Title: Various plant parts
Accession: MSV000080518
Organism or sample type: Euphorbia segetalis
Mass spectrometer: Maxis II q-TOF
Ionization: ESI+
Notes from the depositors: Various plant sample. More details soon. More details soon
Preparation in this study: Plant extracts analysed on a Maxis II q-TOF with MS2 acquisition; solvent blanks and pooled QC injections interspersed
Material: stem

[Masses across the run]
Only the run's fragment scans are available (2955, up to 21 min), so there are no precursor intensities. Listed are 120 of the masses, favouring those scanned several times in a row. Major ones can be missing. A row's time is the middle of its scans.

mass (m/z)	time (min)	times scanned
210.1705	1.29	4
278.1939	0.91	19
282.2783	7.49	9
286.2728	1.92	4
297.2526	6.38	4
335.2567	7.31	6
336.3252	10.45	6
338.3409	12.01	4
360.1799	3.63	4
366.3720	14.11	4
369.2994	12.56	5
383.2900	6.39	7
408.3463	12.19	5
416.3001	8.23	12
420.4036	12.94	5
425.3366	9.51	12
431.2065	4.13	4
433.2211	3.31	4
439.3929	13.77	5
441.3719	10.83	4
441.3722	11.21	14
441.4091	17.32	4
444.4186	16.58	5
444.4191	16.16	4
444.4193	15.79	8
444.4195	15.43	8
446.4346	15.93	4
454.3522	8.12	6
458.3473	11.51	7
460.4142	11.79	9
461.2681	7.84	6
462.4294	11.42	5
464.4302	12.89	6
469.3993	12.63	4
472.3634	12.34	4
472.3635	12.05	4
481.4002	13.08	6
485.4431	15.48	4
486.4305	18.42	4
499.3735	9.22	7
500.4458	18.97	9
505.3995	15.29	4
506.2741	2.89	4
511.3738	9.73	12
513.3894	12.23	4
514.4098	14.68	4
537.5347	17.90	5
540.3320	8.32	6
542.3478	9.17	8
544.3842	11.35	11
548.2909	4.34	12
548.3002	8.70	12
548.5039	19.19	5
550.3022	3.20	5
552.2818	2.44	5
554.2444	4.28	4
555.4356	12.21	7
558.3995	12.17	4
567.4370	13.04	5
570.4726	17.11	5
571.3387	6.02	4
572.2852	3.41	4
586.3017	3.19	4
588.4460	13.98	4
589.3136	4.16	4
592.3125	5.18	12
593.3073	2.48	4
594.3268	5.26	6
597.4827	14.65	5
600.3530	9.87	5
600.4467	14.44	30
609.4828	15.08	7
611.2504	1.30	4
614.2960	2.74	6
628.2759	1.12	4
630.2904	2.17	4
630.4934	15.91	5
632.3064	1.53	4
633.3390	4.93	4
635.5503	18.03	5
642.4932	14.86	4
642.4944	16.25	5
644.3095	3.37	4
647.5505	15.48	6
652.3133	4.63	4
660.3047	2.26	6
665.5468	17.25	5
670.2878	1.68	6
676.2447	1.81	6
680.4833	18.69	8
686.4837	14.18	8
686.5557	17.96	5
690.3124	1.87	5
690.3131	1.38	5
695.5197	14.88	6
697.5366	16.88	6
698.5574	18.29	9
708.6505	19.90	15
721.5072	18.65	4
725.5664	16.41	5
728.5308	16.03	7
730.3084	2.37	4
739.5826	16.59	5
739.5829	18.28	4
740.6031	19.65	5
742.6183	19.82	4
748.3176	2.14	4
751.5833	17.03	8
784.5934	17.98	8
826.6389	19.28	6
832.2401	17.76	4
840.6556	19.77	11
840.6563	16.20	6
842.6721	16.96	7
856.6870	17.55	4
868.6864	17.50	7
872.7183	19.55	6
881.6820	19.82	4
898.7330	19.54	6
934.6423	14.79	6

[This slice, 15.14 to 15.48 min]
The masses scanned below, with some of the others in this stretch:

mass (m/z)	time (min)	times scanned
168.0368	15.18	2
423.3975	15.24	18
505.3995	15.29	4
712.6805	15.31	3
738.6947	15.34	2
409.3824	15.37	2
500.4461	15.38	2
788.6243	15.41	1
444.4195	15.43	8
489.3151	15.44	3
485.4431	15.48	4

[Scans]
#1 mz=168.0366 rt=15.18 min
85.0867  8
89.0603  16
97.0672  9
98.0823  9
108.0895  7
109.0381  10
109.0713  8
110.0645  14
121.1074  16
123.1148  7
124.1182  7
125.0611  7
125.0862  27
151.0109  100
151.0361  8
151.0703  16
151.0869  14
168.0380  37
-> Precursor loses NH3 to 151.0109. Formula: undetermined. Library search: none.

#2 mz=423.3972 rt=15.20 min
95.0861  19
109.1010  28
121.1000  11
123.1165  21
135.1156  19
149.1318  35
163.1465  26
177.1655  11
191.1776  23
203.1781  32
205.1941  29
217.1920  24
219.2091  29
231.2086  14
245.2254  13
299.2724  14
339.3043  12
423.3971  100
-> Ion formula probably C31H51+.
Fragment ions: 95.0861 C7H11+ | 109.1010 C8H13+ | 121.1000 C9H13+ | 123.1165 C9H15+ | 135.1156 C10H15+ | 149.1318 C11H17+ | 163.1465 C12H19+ | 177.1655 C13H21+ | 191.1776 C14H23+ | 203.1781 C15H23+ | 205.1941 C15H25+ | 219.2091 C16H27+ | 231.2086 C17H27+ | 245.2254 C18H29+ | 299.2724 C22H35+ | 339.3043 C25H39+ | 423.3971 precursor

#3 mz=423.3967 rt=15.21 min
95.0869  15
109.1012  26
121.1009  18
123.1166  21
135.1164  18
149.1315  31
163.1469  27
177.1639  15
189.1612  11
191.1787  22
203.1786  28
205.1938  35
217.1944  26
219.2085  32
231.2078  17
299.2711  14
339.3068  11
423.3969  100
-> Ion formula probably C31H51+.
Fragment ions: 95.0869 C7H11+ | 109.1012 C8H13+ | 121.1009 C9H13+ | 123.1166 C9H15+ | 135.1164 C10H15+ | 149.1315 C11H17+ | 163.1469 C12H19+ | 177.1639 C13H21+ | 189.1612 C14H21+ | 191.1787 C14H23+ | 203.1786 C15H23+ | 205.1938 C15H25+ | 217.1944 C16H25+ | 219.2085 C16H27+ | 231.2078 C17H27+ | 299.2711 C22H35+ | 339.3068 C25H39+ | 423.3969 precursor

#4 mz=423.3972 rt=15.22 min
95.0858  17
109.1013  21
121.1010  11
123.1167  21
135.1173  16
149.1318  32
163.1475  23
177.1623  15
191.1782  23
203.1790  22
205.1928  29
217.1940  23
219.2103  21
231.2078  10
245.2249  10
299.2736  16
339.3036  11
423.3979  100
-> Ion formula probably C31H51+.
Fragment ions: 95.0858 C7H11+ | 109.1013 C8H13+ | 121.1010 C9H13+ | 123.1167 C9H15+ | 135.1173 C10H15+ | 149.1318 C11H17+ | 163.1475 C12H19+ | 177.1623 C13H21+ | 191.1782 C14H23+ | 203.1790 C15H23+ | 205.1928 C15H25+ | 217.1940 C16H25+ | 219.2103 C16H27+ | 231.2078 C17H27+ | 245.2249 C18H29+ | 299.2736 C22H35+ | 339.3036 C25H39+ | 423.3979 precursor

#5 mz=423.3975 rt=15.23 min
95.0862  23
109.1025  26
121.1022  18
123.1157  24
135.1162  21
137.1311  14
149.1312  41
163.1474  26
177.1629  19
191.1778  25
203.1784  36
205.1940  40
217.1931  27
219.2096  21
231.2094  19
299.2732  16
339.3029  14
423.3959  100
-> Ion formula probably C31H51+.
Fragment ions: 95.0862 C7H11+ | 109.1025 C8H13+ | 121.1022 C9H13+ | 123.1157 C9H15+ | 135.1162 C10H15+ | 137.1311 C10H17+ | 149.1312 C11H17+ | 163.1474 C12H19+ | 177.1629 C13H21+ | 191.1778 C14H23+ | 203.1784 C15H23+ | 205.1940 C15H25+ | 217.1931 C16H25+ | 219.2096 C16H27+ | 231.2094 C17H27+ | 299.2732 C22H35+ | 339.3029 C25H39+ | 423.3959 precursor

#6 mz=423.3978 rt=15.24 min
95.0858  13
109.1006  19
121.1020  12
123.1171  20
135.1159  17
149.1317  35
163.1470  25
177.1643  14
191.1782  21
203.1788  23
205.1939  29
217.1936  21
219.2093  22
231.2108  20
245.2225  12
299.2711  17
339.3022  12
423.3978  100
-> Ion formula probably C31H51+.
Fragment ions: 95.0858 C7H11+ | 109.1006 C8H13+ | 121.1020 C9H13+ | 123.1171 C9H15+ | 135.1159 C10H15+ | 149.1317 C11H17+ | 163.1470 C12H19+ | 177.1643 C13H21+ | 191.1782 C14H23+ | 203.1788 C15H23+ | 205.1939 C15H25+ | 217.1936 C16H25+ | 219.2093 C16H27+ | 231.2108 C17H27+ | 299.2711 C22H35+ | 339.3022 C25H39+ | 423.3978 precursor

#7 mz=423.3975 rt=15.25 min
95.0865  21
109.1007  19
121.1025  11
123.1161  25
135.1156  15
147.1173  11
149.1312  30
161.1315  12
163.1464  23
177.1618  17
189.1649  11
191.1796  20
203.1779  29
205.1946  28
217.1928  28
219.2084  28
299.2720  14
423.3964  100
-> Ion formula probably C31H51+.
Fragment ions: 95.0865 C7H11+ | 109.1007 C8H13+ | 121.1025 C9H13+ | 123.1161 C9H15+ | 135.1156 C10H15+ | 147.1173 C11H15+ | 149.1312 C11H17+ | 161.1315 C12H17+ | 163.1464 C12H19+ | 177.1618 C13H21+ | 189.1649 C14H21+ | 191.1796 C14H23+ | 203.1779 C15H23+ | 205.1946 C15H25+ | 217.1928 C16H25+ | 219.2084 C16H27+ | 299.2720 C22H35+ | 423.3964 precursor

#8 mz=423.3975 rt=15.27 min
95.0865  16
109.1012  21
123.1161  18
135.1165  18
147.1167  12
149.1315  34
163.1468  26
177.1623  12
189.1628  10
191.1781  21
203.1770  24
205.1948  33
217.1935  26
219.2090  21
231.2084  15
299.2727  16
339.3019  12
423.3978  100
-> Ion formula probably C31H51+.
Fragment ions: 95.0865 C7H11+ | 109.1012 C8H13+ | 123.1161 C9H15+ | 135.1165 C10H15+ | 147.1167 C11H15+ | 149.1315 C11H17+ | 163.1468 C12H19+ | 177.1623 C13H21+ | 189.1628 C14H21+ | 191.1781 C14H23+ | 203.1770 C15H23+ | 205.1948 C15H25+ | 217.1935 C16H25+ | 219.2090 C16H27+ | 231.2084 C17H27+ | 299.2727 C22H35+ | 339.3019 C25H39+ | 423.3978 precursor

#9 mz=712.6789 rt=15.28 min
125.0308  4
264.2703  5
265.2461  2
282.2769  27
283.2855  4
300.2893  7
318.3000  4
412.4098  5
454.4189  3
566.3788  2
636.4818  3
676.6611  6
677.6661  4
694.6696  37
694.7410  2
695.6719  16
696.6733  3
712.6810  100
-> C44H90NO5+; most likely C44H89NO5 as [M+H]+. No structure assigned.
Fragment ions: 264.2703 C18H34N+ | 282.2769 C18H36NO+ | 300.2893 C18H38NO2+ | 318.3000 C18H40NO3+ | 412.4098 C26H54NO2+ | 676.6611 C44H86NO3+ | 694.6696 C44H88NO4+ | 712.6810 precursor

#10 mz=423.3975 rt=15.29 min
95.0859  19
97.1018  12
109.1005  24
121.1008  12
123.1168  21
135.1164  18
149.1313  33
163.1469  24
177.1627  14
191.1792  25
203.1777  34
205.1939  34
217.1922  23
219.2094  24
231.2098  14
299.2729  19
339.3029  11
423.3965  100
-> Ion formula probably C31H51+.
Fragment ions: 95.0859 C7H11+ | 97.1018 C7H13+ | 109.1005 C8H13+ | 121.1008 C9H13+ | 123.1168 C9H15+ | 135.1164 C10H15+ | 149.1313 C11H17+ | 163.1469 C12H19+ | 177.1627 C13H21+ | 191.1792 C14H23+ | 203.1777 C15H23+ | 205.1939 C15H25+ | 217.1922 C16H25+ | 219.2094 C16H27+ | 231.2098 C17H27+ | 299.2729 C22H35+ | 339.3029 C25H39+ | 423.3965 precursor

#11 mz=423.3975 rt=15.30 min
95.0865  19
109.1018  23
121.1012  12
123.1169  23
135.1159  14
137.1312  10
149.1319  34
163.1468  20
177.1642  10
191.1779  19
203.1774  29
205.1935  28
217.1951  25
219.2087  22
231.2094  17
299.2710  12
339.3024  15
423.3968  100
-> Ion formula probably C31H51+.
Fragment ions: 95.0865 C7H11+ | 109.1018 C8H13+ | 121.1012 C9H13+ | 123.1169 C9H15+ | 135.1159 C10H15+ | 137.1312 C10H17+ | 149.1319 C11H17+ | 163.1468 C12H19+ | 177.1642 C13H21+ | 191.1779 C14H23+ | 203.1774 C15H23+ | 205.1935 C15H25+ | 217.1951 C16H25+ | 219.2087 C16H27+ | 231.2094 C17H27+ | 299.2710 C22H35+ | 339.3024 C25H39+ | 423.3968 precursor

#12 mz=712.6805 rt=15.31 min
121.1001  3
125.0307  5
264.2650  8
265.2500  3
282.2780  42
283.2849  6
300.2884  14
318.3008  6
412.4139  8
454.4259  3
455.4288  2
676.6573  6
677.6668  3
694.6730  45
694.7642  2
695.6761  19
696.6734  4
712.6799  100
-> C44H90NO5+; most likely C44H89NO5 as [M+H]+. No structure assigned. Class: Sphingolipids.
Fragment ions: 121.1001 C9H13+ | 264.2650 C18H34N+ | 265.2500 C18H33O+ | 282.2780 C18H36NO+ | 300.2884 C18H38NO2+ | 318.3008 C18H40NO3+ | 412.4139 C26H54NO2+ | 454.4259 C28H56NO3+ | 676.6573 C44H86NO3+ | 694.6730 C44H88NO4+ | 712.6799 precursor

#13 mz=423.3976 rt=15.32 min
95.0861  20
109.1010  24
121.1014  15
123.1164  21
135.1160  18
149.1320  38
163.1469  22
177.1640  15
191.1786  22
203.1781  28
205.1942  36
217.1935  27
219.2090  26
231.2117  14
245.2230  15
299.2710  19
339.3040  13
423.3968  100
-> Ion formula probably C31H51+.
Fragment ions: 95.0861 C7H11+ | 109.1010 C8H13+ | 121.1014 C9H13+ | 123.1164 C9H15+ | 135.1160 C10H15+ | 149.1320 C11H17+ | 163.1469 C12H19+ | 177.1640 C13H21+ | 191.1786 C14H23+ | 203.1781 C15H23+ | 205.1942 C15H25+ | 217.1935 C16H25+ | 219.2090 C16H27+ | 231.2117 C17H27+ | 299.2710 C22H35+ | 339.3040 C25H39+ | 423.3968 precursor

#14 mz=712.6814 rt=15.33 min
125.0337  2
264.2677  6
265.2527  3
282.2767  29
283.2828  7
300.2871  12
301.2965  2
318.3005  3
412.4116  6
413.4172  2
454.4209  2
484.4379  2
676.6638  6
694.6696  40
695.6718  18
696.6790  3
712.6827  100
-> C44H90NO5+; most likely C44H89NO5 as [M+H]+. No structure assigned.
Fragment ions: 264.2677 C18H34N+ | 265.2527 C18H33O+ | 282.2767 C18H36NO+ | 300.2871 C18H38NO2+ | 318.3005 C18H40NO3+ | 412.4116 C26H54NO2+ | 454.4209 C28H56NO3+ | 484.4379 C29H58NO4+ | 676.6638 C44H86NO3+ | 694.6696 C44H88NO4+ | 712.6827 precursor

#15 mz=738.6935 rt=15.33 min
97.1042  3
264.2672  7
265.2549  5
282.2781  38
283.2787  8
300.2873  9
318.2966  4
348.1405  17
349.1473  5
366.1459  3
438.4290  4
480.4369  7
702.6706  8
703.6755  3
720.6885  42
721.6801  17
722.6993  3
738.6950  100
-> C46H92NO5+; most likely C46H91NO5 as [M+H]+. No structure assigned. Class: Sphingolipids.
Fragment ions: 264.2672 C18H34N+ | 265.2549 C18H33O+ | 282.2781 C18H36NO+ | 300.2873 C18H38NO2+ | 318.2966 C18H40NO3+ | 438.4290 C28H56NO2+ | 480.4369 C30H58NO3+ | 702.6706 C46H88NO3+ | 720.6885 C46H90NO4+ | 738.6950 precursor

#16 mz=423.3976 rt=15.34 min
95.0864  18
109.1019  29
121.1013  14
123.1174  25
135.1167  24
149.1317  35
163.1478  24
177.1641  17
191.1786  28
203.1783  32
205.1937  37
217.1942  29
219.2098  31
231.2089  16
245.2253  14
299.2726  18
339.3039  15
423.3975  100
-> Ion formula probably C31H51+.
Fragment ions: 95.0864 C7H11+ | 109.1019 C8H13+ | 121.1013 C9H13+ | 123.1174 C9H15+ | 135.1167 C10H15+ | 149.1317 C11H17+ | 163.1478 C12H19+ | 177.1641 C13H21+ | 191.1786 C14H23+ | 203.1783 C15H23+ | 205.1937 C15H25+ | 217.1942 C16H25+ | 219.2098 C16H27+ | 231.2089 C17H27+ | 245.2253 C18H29+ | 299.2726 C22H35+ | 339.3039 C25H39+ | 423.3975 precursor

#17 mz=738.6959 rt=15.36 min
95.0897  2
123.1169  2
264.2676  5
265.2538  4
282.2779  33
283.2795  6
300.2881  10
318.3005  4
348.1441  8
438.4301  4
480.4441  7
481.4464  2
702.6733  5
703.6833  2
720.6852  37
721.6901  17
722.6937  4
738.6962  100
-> C46H92NO5+; most likely C46H91NO5 as [M+H]+. No structure assigned. Class: Sphingolipids.
Fragment ions: 123.1169 C9H15+ | 264.2676 C18H34N+ | 265.2538 C18H33O+ | 282.2779 C18H36NO+ | 300.2881 C18H38NO2+ | 318.3005 C18H40NO3+ | 438.4301 C28H56NO2+ | 480.4441 C30H58NO3+ | 702.6733 C46H88NO3+ | 720.6852 C46H90NO4+ | 738.6962 precursor

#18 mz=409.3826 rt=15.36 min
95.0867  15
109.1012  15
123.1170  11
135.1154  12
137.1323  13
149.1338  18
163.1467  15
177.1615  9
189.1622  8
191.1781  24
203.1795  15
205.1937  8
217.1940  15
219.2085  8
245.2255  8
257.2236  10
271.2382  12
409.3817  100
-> Ion formula C30H49+; adduct and structure open.
Fragment ions: 95.0867 C7H11+ | 109.1012 C8H13+ | 123.1170 C9H15+ | 135.1154 C10H15+ | 137.1323 C10H17+ | 149.1338 C11H17+ | 163.1467 C12H19+ | 177.1615 C13H21+ | 189.1622 C14H21+ | 191.1781 C14H23+ | 203.1795 C15H23+ | 205.1937 C15H25+ | 217.1940 C16H25+ | 219.2085 C16H27+ | 245.2255 C18H29+ | 257.2236 C19H29+ | 409.3817 precursor

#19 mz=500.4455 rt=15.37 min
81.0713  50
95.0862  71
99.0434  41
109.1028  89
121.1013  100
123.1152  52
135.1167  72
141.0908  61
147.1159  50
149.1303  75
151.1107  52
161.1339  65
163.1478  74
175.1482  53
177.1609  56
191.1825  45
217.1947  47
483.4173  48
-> Ion formula C33H58NO2+; adduct and structure open.
Fragment ions: 81.0713 C6H9+ | 95.0862 C7H11+ | 99.0434 C5H7O2+ | 109.1028 C8H13+ | 121.1013 C9H13+ | 123.1152 C9H15+ | 135.1167 C10H15+ | 141.0908 C8H13O2+ | 147.1159 C11H15+ | 149.1303 C11H17+ | 151.1107 C10H15O+ | 161.1339 C12H17+ | 163.1478 C12H19+ | 175.1482 C13H19+ | 217.1947 C16H25+ | 483.4173 C33H55O2+

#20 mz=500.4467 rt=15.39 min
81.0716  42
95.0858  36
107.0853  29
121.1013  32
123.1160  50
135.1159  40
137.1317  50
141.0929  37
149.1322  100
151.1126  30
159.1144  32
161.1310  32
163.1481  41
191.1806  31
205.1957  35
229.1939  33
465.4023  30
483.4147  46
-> Ion formula C33H58NO2+; adduct and structure open.
Fragment ions: 81.0716 C6H9+ | 95.0858 C7H11+ | 107.0853 C8H11+ | 121.1013 C9H13+ | 123.1160 C9H15+ | 135.1159 C10H15+ | 137.1317 C10H17+ | 149.1322 C11H17+ | 151.1126 C10H15O+ | 161.1310 C12H17+ | 163.1481 C12H19+ | 191.1806 C14H23+ | 205.1957 C15H25+ | 229.1939 C17H25+ | 483.4147 C33H55O2+

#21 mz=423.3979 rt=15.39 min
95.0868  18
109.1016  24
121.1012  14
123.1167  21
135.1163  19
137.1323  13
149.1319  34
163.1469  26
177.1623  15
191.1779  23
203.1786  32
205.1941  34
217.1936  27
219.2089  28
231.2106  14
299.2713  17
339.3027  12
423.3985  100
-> Ion formula probably C31H51+.
Fragment ions: 95.0868 C7H11+ | 109.1016 C8H13+ | 121.1012 C9H13+ | 123.1167 C9H15+ | 135.1163 C10H15+ | 137.1323 C10H17+ | 149.1319 C11H17+ | 163.1469 C12H19+ | 177.1623 C13H21+ | 191.1779 C14H23+ | 203.1786 C15H23+ | 205.1941 C15H25+ | 217.1936 C16H25+ | 219.2089 C16H27+ | 231.2106 C17H27+ | 299.2713 C22H35+ | 339.3027 C25H39+ | 423.3985 precursor

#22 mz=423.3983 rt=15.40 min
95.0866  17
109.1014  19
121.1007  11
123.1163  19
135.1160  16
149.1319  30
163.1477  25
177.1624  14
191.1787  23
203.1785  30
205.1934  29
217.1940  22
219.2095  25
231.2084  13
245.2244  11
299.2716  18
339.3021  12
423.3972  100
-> Ion formula probably C31H51+.
Fragment ions: 95.0866 C7H11+ | 109.1014 C8H13+ | 121.1007 C9H13+ | 123.1163 C9H15+ | 135.1160 C10H15+ | 149.1319 C11H17+ | 163.1477 C12H19+ | 177.1624 C13H21+ | 191.1787 C14H23+ | 203.1785 C15H23+ | 205.1934 C15H25+ | 217.1940 C16H25+ | 219.2095 C16H27+ | 231.2084 C17H27+ | 245.2244 C18H29+ | 299.2716 C22H35+ | 339.3021 C25H39+ | 423.3972 precursor

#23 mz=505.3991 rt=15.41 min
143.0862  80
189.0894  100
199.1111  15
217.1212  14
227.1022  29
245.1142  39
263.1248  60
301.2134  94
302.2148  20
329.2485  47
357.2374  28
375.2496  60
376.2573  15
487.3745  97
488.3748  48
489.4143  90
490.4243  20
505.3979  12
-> Ion formula C33H54NaO2+; adduct and structure open. This ion alone may not settle the call.

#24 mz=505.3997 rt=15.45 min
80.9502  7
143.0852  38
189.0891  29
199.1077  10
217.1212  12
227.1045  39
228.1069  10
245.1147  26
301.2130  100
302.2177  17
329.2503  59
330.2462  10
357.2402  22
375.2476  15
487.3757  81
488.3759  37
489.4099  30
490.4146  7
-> Ion formula C33H54NaO2+; adduct and structure open. This ion alone may not settle the call.
Fragment ions: 143.0852 C11H11+ | 199.1077 C12H16NaO+ | 329.2503 C22H33O2+

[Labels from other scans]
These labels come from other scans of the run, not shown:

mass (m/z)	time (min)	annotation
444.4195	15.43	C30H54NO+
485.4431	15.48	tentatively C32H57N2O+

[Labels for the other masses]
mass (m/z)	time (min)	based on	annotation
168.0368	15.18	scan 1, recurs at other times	unknown (perhaps background, or a peak's tail)
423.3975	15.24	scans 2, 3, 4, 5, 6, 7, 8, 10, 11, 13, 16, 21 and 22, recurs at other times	tentatively C31H51+ (perhaps background, or a peak's tail)
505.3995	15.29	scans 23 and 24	probably C33H54NaO2+
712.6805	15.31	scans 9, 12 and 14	probably C44H89NO5 [M+H]+
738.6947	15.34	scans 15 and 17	probably C46H91NO5 [M+H]+
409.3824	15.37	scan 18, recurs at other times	C30H49+ (perhaps background, or a peak's tail)
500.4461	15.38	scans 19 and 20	C33H58NO2+
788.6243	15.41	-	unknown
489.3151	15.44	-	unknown